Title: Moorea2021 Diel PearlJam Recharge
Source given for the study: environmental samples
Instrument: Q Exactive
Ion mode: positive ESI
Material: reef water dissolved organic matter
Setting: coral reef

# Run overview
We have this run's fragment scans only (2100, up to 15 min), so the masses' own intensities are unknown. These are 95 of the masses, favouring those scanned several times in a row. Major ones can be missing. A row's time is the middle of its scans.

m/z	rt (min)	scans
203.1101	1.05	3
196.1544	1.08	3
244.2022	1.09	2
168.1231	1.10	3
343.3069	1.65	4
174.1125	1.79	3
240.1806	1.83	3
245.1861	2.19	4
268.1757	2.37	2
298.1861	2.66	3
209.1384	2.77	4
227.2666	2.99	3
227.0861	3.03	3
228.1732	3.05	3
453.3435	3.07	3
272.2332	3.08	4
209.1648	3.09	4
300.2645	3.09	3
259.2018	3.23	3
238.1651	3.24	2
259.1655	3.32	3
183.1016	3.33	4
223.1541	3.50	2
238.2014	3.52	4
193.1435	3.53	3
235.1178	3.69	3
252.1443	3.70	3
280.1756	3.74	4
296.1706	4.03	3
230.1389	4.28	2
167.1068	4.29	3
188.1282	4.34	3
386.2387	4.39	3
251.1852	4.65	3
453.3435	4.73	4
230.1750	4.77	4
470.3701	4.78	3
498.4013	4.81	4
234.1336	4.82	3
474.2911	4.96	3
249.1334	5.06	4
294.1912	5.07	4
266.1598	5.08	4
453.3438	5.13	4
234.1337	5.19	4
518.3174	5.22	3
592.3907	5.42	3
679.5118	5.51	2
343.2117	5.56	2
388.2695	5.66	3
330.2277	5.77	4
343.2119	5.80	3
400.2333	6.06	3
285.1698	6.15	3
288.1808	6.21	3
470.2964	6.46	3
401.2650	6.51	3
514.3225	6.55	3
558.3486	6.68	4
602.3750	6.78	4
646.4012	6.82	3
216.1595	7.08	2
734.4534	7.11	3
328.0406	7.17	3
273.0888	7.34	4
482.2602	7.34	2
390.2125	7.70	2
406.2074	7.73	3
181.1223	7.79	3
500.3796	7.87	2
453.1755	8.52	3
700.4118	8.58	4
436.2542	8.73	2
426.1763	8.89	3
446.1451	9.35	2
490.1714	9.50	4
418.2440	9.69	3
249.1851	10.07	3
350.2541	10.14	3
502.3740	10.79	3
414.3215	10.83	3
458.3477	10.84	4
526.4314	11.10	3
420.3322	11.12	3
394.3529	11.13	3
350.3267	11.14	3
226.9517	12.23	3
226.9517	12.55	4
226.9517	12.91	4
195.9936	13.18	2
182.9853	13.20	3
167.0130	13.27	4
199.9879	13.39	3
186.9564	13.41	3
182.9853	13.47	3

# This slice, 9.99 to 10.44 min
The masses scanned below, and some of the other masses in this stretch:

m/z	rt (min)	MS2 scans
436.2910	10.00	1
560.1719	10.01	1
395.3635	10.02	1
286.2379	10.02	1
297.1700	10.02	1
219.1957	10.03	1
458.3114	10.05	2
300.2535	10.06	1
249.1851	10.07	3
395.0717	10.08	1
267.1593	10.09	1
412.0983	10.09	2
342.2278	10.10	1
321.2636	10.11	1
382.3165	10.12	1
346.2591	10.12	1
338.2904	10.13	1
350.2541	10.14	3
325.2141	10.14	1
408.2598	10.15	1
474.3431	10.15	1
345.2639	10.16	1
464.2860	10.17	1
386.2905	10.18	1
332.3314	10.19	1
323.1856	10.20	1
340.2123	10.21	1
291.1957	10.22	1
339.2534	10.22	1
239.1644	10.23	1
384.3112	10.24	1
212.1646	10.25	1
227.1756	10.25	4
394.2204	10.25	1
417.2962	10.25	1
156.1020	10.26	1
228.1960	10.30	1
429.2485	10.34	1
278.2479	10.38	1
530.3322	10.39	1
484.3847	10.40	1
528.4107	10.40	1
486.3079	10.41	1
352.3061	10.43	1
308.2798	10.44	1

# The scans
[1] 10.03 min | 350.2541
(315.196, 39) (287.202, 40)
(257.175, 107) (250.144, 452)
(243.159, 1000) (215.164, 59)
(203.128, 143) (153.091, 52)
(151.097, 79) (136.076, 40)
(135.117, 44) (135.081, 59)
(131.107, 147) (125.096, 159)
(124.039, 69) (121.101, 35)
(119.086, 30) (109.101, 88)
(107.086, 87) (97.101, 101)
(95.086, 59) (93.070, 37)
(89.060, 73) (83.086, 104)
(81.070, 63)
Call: Likely formula C17H32O6 ([M+NH4]+, ion C17H36NO6+). Some main peaks are unassigned, so the spectrum may be mixed.

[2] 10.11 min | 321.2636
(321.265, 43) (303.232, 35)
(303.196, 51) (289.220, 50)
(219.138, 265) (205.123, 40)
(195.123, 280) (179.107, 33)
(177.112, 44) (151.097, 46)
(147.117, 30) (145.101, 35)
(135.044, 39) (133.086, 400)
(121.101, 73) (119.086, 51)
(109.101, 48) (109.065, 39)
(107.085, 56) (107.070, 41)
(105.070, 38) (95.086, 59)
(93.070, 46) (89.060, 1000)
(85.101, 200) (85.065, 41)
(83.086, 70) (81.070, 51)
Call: [M+H]+ of C17H36O5; a weak lead is 2-[2-[2-(2-nonoxyethoxy)ethoxy]ethoxy]ethanol, CCCCCCCCCOCCOCCOCCOCCO or something close to it. Confidence 0.50. Class: Organooxygen compounds.
Peak formulas, by exact mass: m/z 81.070 C6H9+; m/z 83.086 C6H11+; m/z 85.065 C5H9O+; m/z 85.101 C6H13+; m/z 93.070 C7H9+; m/z 95.086 C7H11+; m/z 107.070 C4H11O3+; m/z 107.085 C8H11+; m/z 109.101 C8H13+; m/z 119.086 C9H11+; m/z 121.101 C9H13+; m/z 151.097 C6H15O4+; m/z 195.123 C8H19O5+; m/z 321.265 C17H37O5+ precursor
Possible structures for C17H36O5 [M+H]+ (probability): 2-[2-[2-(2-nonoxyethoxy)ethoxy]ethoxy]ethanol, CCCCCCCCCOCCOCCOCCOCCO (0.20); other (0.80)

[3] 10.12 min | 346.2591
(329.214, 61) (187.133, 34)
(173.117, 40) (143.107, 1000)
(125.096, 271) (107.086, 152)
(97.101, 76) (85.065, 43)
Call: Likely formula C18H32O5 ([M+NH4]+, ion C18H36NO5+). Confidence 0.82.
Peak formulas, by exact mass: m/z 85.065 C5H9O+; m/z 97.101 C7H13+; m/z 107.086 C8H11+; m/z 125.096 C8H13O+; m/z 143.107 C8H15O2+; m/z 173.117 C9H17O3+

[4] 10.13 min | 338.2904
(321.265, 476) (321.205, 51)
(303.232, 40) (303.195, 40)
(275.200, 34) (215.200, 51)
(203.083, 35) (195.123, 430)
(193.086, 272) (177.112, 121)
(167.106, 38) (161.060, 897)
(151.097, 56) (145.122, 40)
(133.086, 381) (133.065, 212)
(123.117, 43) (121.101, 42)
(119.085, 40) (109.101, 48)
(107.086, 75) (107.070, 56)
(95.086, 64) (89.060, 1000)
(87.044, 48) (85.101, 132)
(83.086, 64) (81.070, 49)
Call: Elutes with scan 2, and the two masses fit one molecule, C17H36O5, as [M+H]+ there and [M+NH4]+ here. So this ion is probably C17H40NO5+.
Peak formulas, by exact mass: m/z 81.070 C6H9+; m/z 83.086 C6H11+; m/z 85.101 C6H13+; m/z 87.044 C4H7O2+; m/z 95.086 C7H11+; m/z 107.070 C4H11O3+; m/z 107.086 C8H11+; m/z 109.101 C8H13+; m/z 119.085 C9H11+; m/z 121.101 C9H13+; m/z 123.117 C9H15+; m/z 145.122 C8H17O2+; m/z 151.097 C6H15O4+; m/z 195.123 C8H19O5+; m/z 321.265 C17H37O5+ (NH3 lost)
Possible structures for C17H36O5 [M+NH4]+ (probability): 2-[2-[2-(2-nonoxyethoxy)ethoxy]ethoxy]ethanol, CCCCCCCCCOCCOCCOCCOCCO (0.33); 2-[2-[2-[2-(7-methyloctoxy)ethoxy]ethoxy]ethoxy]ethanol, CC(C)CCCCCCOCCOCCOCCOCCO (0.06); other (0.61)

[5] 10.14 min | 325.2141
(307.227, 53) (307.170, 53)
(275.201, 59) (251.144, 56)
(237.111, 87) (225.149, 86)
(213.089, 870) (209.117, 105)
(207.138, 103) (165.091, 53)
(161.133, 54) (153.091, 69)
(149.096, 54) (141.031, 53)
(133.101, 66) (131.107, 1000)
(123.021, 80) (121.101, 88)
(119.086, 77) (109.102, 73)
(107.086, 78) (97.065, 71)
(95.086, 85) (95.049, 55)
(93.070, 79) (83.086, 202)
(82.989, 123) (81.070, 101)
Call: Tentative composition C15H34O5P+. This scan alone may not settle the call. Confidence 0.77.
Peak formulas, by exact mass: m/z 81.070 C6H9+; m/z 82.989 H4O3P+; m/z 83.086 C6H11+; m/z 93.070 C7H9+; m/z 95.049 C6H7O+; m/z 95.086 C7H11+; m/z 97.065 C6H9O+; m/z 107.086 C8H11+; m/z 109.102 C8H13+; m/z 119.086 C9H11+; m/z 121.101 C9H13+; m/z 123.021 C3H8O3P+; m/z 131.107 C7H15O2+; m/z 133.101 C10H13+; m/z 141.031 C3H10O4P+; m/z 149.096 C10H13O+; m/z 153.091 C9H13O2+; m/z 161.133 C12H17+; m/z 165.091 C10H13O2+; m/z 207.138 C13H19O2+; m/z 213.089 C7H18O5P+

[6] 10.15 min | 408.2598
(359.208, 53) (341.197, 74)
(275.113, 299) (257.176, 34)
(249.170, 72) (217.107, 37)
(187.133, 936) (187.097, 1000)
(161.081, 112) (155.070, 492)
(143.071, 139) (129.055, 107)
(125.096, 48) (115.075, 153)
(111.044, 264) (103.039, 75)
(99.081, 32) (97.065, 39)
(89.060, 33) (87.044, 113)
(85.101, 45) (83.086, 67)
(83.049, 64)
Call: Likely formula C19H34O8 ([M+NH4]+, ion C19H38NO8+). Confidence 0.84.
Peak formulas, by exact mass: m/z 83.049 C5H7O+; m/z 83.086 C6H11+; m/z 85.101 C6H13+; m/z 87.044 C4H7O2+; m/z 103.039 C4H7O3+; m/z 111.044 C6H7O2+; m/z 115.075 C6H11O2+; m/z 125.096 C8H13O+; m/z 129.055 C6H9O3+; m/z 143.071 C7H11O3+; m/z 155.070 C8H11O3+; m/z 161.081 C7H13O4+; m/z 187.097 C9H15O4+; m/z 187.133 C10H19O3+; m/z 249.170 C12H25O5+; m/z 341.197 C18H29O6+; m/z 359.208 C18H31O7+

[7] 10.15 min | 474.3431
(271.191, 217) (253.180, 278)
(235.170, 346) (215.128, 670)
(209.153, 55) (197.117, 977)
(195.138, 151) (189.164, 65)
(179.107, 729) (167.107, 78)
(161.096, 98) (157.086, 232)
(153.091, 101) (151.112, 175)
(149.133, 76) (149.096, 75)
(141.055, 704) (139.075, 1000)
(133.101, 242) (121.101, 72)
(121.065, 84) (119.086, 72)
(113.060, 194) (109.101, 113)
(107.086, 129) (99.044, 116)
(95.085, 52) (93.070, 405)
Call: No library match. Ranked ion formulas (unconfirmed): C25H48NO7+, score 0.79. Assuming C25H48NO7+: assigned product ions: 271.191 C15H27O4+, 253.180 C15H25O3+, 235.170 C15H23O2+, 215.128 C11H19O4+, 209.153 C13H21O2+, 197.117 C11H17O3+, 195.138 C12H19O2+, 189.164 C14H21+, 179.107 C11H15O2+, 167.107 C10H15O2+, 161.096 C11H13O+, 157.086 C8H13O3+, 153.091 C9H13O2+, 151.112 C10H15O+, 149.133 C11H17+, 149.096 C10H13O+, 141.055 C7H9O3+, 139.075 C8H11O2+, 133.101 C10H13+, 121.101 C9H13+, 121.065 C8H9O+, 119.086 C9H11+, 113.060 C6H9O2+, 109.101 C8H13+, 107.086 C8H11+, 99.044 C5H7O2+, 95.085 C7H11+, 93.070 C7H9+.

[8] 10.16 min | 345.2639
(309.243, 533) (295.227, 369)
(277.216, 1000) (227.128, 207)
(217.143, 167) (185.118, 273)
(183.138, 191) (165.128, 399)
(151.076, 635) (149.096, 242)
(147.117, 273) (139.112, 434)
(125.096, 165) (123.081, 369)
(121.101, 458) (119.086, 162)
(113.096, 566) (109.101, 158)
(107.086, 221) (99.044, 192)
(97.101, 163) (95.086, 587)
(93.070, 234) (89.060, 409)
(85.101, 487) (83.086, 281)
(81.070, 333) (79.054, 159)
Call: A weak lead: FA 18:1;O3 methyl ester, C19H36O5, [M+H]+. Confidence 0.53.
Peak formulas, by exact mass: m/z 79.054 C6H7+; m/z 81.070 C6H9+; m/z 83.086 C6H11+; m/z 85.101 C6H13+; m/z 93.070 C7H9+; m/z 95.086 C7H11+; m/z 97.101 C7H13+; m/z 99.044 C5H7O2+; m/z 107.086 C8H11+; m/z 109.101 C8H13+; m/z 113.096 C7H13O+; m/z 119.086 C9H11+; m/z 121.101 C9H13+; m/z 123.081 C8H11O+; m/z 125.096 C8H13O+; m/z 139.112 C9H15O+; m/z 147.117 C11H15+; m/z 149.096 C10H13O+; m/z 151.076 C9H11O2+; m/z 165.128 C11H17O+; m/z 183.138 C11H19O2+; m/z 185.118 C10H17O3+; m/z 217.143 C11H21O4+; m/z 277.216 C18H29O2+; m/z 295.227 C18H31O3+; m/z 309.243 C19H33O3+ (2 H2O lost)

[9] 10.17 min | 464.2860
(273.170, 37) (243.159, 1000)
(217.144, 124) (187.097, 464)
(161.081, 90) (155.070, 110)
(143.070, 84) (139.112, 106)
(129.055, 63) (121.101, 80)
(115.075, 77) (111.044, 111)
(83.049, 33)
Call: Likely formula C22H38O9 ([M+NH4]+, ion C22H42NO9+). Confidence 1.00.
Peak formulas, by exact mass: m/z 111.044 C6H7O2+; m/z 115.075 C6H11O2+; m/z 121.101 C9H13+; m/z 129.055 C6H9O3+; m/z 139.112 C9H15O+; m/z 143.070 C7H11O3+; m/z 155.070 C8H11O3+; m/z 161.081 C7H13O4+; m/z 187.097 C9H15O4+; m/z 217.144 C11H21O4+; m/z 243.159 C13H23O4+

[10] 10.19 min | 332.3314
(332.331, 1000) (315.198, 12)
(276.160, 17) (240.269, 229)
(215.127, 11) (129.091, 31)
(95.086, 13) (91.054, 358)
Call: Benzyl-dimethyl-tetradecylammonium, CCCCCCCCCCCCCC[N+](C)(C)Cc1ccccc1 or a close isomer (C23H42N, [M]+). Confidence 0.96.
Peak formulas, by exact mass: m/z 91.054 C7H7+; m/z 240.269 C16H34N+ (C7H8 lost); m/z 332.331 C23H42N+ precursor

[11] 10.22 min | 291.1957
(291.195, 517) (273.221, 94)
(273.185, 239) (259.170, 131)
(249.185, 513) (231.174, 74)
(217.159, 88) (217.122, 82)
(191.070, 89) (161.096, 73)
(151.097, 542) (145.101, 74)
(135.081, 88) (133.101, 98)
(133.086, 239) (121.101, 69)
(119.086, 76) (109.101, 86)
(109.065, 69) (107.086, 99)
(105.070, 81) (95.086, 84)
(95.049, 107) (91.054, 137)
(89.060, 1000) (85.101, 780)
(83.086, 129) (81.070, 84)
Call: Likely formula C18H26O3 ([M+H]+, ion C18H27O3+). Confidence 0.90.
Peak formulas, by exact mass: m/z 81.070 C6H9+; m/z 83.086 C6H11+; m/z 85.101 C6H13+; m/z 91.054 C7H7+; m/z 95.049 C6H7O+; m/z 95.086 C7H11+; m/z 105.070 C8H9+; m/z 107.086 C8H11+; m/z 109.065 C7H9O+; m/z 109.101 C8H13+; m/z 119.086 C9H11+; m/z 121.101 C9H13+; m/z 133.101 C10H13+; m/z 135.081 C9H11O+; m/z 145.101 C11H13+; m/z 161.096 C11H13O+; m/z 191.070 C11H11O3+; m/z 217.122 C14H17O2+ (C4H10O lost); m/z 217.159 C15H21O+ (C3H6O2 lost); m/z 231.174 C16H23O+ (C2H4O2 lost); m/z 249.185 C16H25O2+ (C2H2O lost); m/z 259.170 C17H23O2+ (CH4O lost); m/z 273.185 C18H25O2+ (H2O lost); m/z 291.195 C18H27O3+ precursor

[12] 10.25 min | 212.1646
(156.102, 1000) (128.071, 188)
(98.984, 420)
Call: Likely formula C12H21NO2 ([M+H]+, ion C12H22NO2+). Confidence 0.91.
Peak formulas, by exact mass: m/z 128.071 C6H10NO2+ (C6H12 lost); m/z 156.102 C8H14NO2+ (C4H8 lost)

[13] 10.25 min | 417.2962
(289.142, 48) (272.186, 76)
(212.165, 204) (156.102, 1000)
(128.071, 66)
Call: The ion is C21H41N2O6+. This ion alone may not settle the call. Confidence 0.97.
Peak formulas, by exact mass: m/z 128.071 C6H10NO2+; m/z 156.102 C8H14NO2+; m/z 212.165 C12H22NO2+; m/z 272.186 C14H26NO4+

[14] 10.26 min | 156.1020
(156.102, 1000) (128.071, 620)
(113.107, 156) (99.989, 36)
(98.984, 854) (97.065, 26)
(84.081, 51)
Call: Likely formula C8H13NO2 ([M+H]+, ion C8H14NO2+).

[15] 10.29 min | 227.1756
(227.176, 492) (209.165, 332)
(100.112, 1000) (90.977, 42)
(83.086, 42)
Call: The ion is C12H23N2O2+. Confidence 1.00.
Peak formulas, by exact mass: m/z 83.086 C6H11+; m/z 100.112 C6H14N+; m/z 209.165 C12H21N2O+ (H2O lost); m/z 227.176 C12H23N2O2+ precursor

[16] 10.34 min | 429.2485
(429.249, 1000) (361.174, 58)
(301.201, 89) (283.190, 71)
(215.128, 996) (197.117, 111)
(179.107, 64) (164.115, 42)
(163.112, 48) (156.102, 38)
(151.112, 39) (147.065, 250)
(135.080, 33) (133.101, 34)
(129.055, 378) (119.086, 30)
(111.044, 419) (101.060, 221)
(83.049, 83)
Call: The ion is C22H37O8+. Confidence 0.99.
Peak formulas, by exact mass: m/z 83.049 C5H7O+; m/z 101.060 C5H9O2+; m/z 111.044 C6H7O2+; m/z 129.055 C6H9O3+; m/z 147.065 C6H11O4+; m/z 163.112 C11H15O+; m/z 179.107 C11H15O2+; m/z 197.117 C11H17O3+; m/z 215.128 C11H19O4+; m/z 283.190 C16H27O4+; m/z 301.201 C16H29O5+; m/z 429.249 C22H37O8+ precursor

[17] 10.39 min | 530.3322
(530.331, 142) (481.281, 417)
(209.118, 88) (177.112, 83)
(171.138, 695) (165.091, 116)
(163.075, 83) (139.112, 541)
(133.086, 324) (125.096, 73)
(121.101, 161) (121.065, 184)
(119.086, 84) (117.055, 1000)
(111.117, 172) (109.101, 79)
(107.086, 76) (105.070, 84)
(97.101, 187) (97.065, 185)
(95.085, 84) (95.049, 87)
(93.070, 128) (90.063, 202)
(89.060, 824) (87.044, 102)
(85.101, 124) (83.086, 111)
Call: Likely formula C27H44O9 ([M+NH4]+, ion C27H48NO9+). Confidence 0.94.
Peak formulas, by exact mass: m/z 83.086 C6H11+; m/z 85.101 C6H13+; m/z 87.044 C4H7O2+; m/z 89.060 C4H9O2+; m/z 93.070 C7H9+; m/z 95.049 C6H7O+; m/z 95.085 C7H11+; m/z 97.065 C6H9O+; m/z 97.101 C7H13+; m/z 105.070 C8H9+; m/z 107.086 C8H11+; m/z 109.101 C8H13+; m/z 111.117 C8H15+; m/z 117.055 C5H9O3+; m/z 119.086 C9H11+; m/z 121.065 C8H9O+; m/z 121.101 C9H13+; m/z 125.096 C8H13O+; m/z 133.086 C6H13O3+; m/z 139.112 C9H15O+; m/z 163.075 C10H11O2+; m/z 165.091 C10H13O2+; m/z 171.138 C10H19O2+; m/z 177.112 C8H17O4+; m/z 209.118 C12H17O3+; m/z 481.281 C26H41O8+; m/z 530.331 C27H48NO9+ precursor

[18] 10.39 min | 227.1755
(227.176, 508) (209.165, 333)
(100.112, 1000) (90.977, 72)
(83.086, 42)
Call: The ion is C12H23N2O2+. Confidence 1.00.
Peak formulas, by exact mass: m/z 83.086 C6H11+; m/z 100.112 C6H14N+; m/z 209.165 C12H21N2O+ (H2O lost); m/z 227.176 C12H23N2O2+ precursor

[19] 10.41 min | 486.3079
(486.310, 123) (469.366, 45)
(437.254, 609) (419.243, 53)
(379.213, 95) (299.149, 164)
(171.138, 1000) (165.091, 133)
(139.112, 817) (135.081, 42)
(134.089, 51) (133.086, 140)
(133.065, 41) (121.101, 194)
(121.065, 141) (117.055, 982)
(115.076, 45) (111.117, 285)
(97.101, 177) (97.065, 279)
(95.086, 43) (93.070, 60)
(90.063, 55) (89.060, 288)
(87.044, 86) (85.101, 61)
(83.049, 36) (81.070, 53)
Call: Likely formula C25H40O8 ([M+NH4]+, ion C25H44NO8+). Confidence 0.96.
Peak formulas, by exact mass: m/z 81.070 C6H9+; m/z 85.101 C6H13+; m/z 87.044 C4H7O2+; m/z 89.060 C4H9O2+; m/z 93.070 C7H9+; m/z 95.086 C7H11+; m/z 97.065 C6H9O+; m/z 97.101 C7H13+; m/z 111.117 C8H15+; m/z 115.076 C6H11O2+; m/z 117.055 C5H9O3+; m/z 121.065 C8H9O+; m/z 121.101 C9H13+; m/z 133.065 C9H9O+; m/z 133.086 C6H13O3+; m/z 135.081 C9H11O+; m/z 139.112 C9H15O+; m/z 165.091 C10H13O2+; m/z 171.138 C10H19O2+; m/z 299.149 C15H23O6+; m/z 419.243 C24H35O6+; m/z 437.254 C24H37O7+; m/z 486.310 C25H44NO8+ precursor

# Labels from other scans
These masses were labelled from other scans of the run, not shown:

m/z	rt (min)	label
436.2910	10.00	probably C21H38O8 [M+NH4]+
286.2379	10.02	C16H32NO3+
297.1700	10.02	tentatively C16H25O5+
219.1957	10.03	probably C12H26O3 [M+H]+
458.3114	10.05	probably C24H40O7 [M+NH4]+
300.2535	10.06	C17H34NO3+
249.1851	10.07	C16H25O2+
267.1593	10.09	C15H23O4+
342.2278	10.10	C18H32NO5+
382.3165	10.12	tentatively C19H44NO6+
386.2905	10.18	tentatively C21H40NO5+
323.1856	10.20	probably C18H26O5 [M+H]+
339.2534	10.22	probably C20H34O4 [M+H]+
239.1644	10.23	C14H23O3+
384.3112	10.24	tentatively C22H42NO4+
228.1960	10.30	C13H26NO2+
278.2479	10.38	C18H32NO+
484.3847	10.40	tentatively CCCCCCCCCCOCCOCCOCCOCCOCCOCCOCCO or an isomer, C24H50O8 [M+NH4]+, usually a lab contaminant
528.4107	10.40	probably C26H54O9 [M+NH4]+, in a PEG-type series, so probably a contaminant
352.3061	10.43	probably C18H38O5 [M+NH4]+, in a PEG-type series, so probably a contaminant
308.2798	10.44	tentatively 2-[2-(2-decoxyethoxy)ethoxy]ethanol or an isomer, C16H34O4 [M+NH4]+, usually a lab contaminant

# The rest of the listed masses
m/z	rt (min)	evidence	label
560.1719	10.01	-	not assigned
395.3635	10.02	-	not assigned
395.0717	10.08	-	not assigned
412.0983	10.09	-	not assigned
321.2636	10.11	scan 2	tentatively 2-[2-[2-(2-nonoxyethoxy)ethoxy]ethoxy]ethanol or an isomer, C17H36O5 [M+H]+, usually a lab contaminant
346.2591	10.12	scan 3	probably C18H32O5 [M+NH4]+
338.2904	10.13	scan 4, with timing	probably [M+NH4]+ of the molecule that gives 321.2636 (C17H36O5), usually a lab contaminant
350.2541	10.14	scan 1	probably C17H32O6 [M+NH4]+ (the spectrum may be mixed)
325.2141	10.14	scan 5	tentatively C15H34O5P+
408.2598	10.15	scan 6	probably C19H34O8 [M+NH4]+
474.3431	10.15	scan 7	not assigned
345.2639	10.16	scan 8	tentatively FA 18:1;O3 methyl ester, C19H36O5 [M+H]+
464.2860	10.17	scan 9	probably C22H38O9 [M+NH4]+
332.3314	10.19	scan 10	Benzyl-dimethyl-tetradecylammonium or an isomer, C23H42N [M]+, usually a lab contaminant
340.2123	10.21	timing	probably [M+NH4]+ of the molecule that gives 323.1856 (C18H26O5)
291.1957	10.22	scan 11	probably C18H26O3 [M+H]+
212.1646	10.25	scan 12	probably C12H21NO2 [M+H]+
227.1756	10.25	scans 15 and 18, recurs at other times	C12H23N2O2+ (perhaps background, or a peak's tail)
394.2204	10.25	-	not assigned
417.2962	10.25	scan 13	probably C21H41N2O6+
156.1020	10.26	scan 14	probably C8H13NO2 [M+H]+
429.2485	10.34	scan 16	C22H37O8+
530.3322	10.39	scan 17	probably C27H44O9 [M+NH4]+
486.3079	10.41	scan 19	probably C25H40O8 [M+NH4]+

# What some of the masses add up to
- At 10.11 min, 2 masses probably come from one molecule, tentatively 2-[2-[2-(2-nonoxyethoxy)ethoxy]ethoxy]ethanol or an isomer (C17H36O5), usually a lab contaminant: 321.2636 [M+H]+ and 338.2904 [M+NH4]+.
- At 10.20 min, 2 masses probably come from one molecule, C18H26O5: 323.1856 [M+H]+ and 340.2123 [M+NH4]+.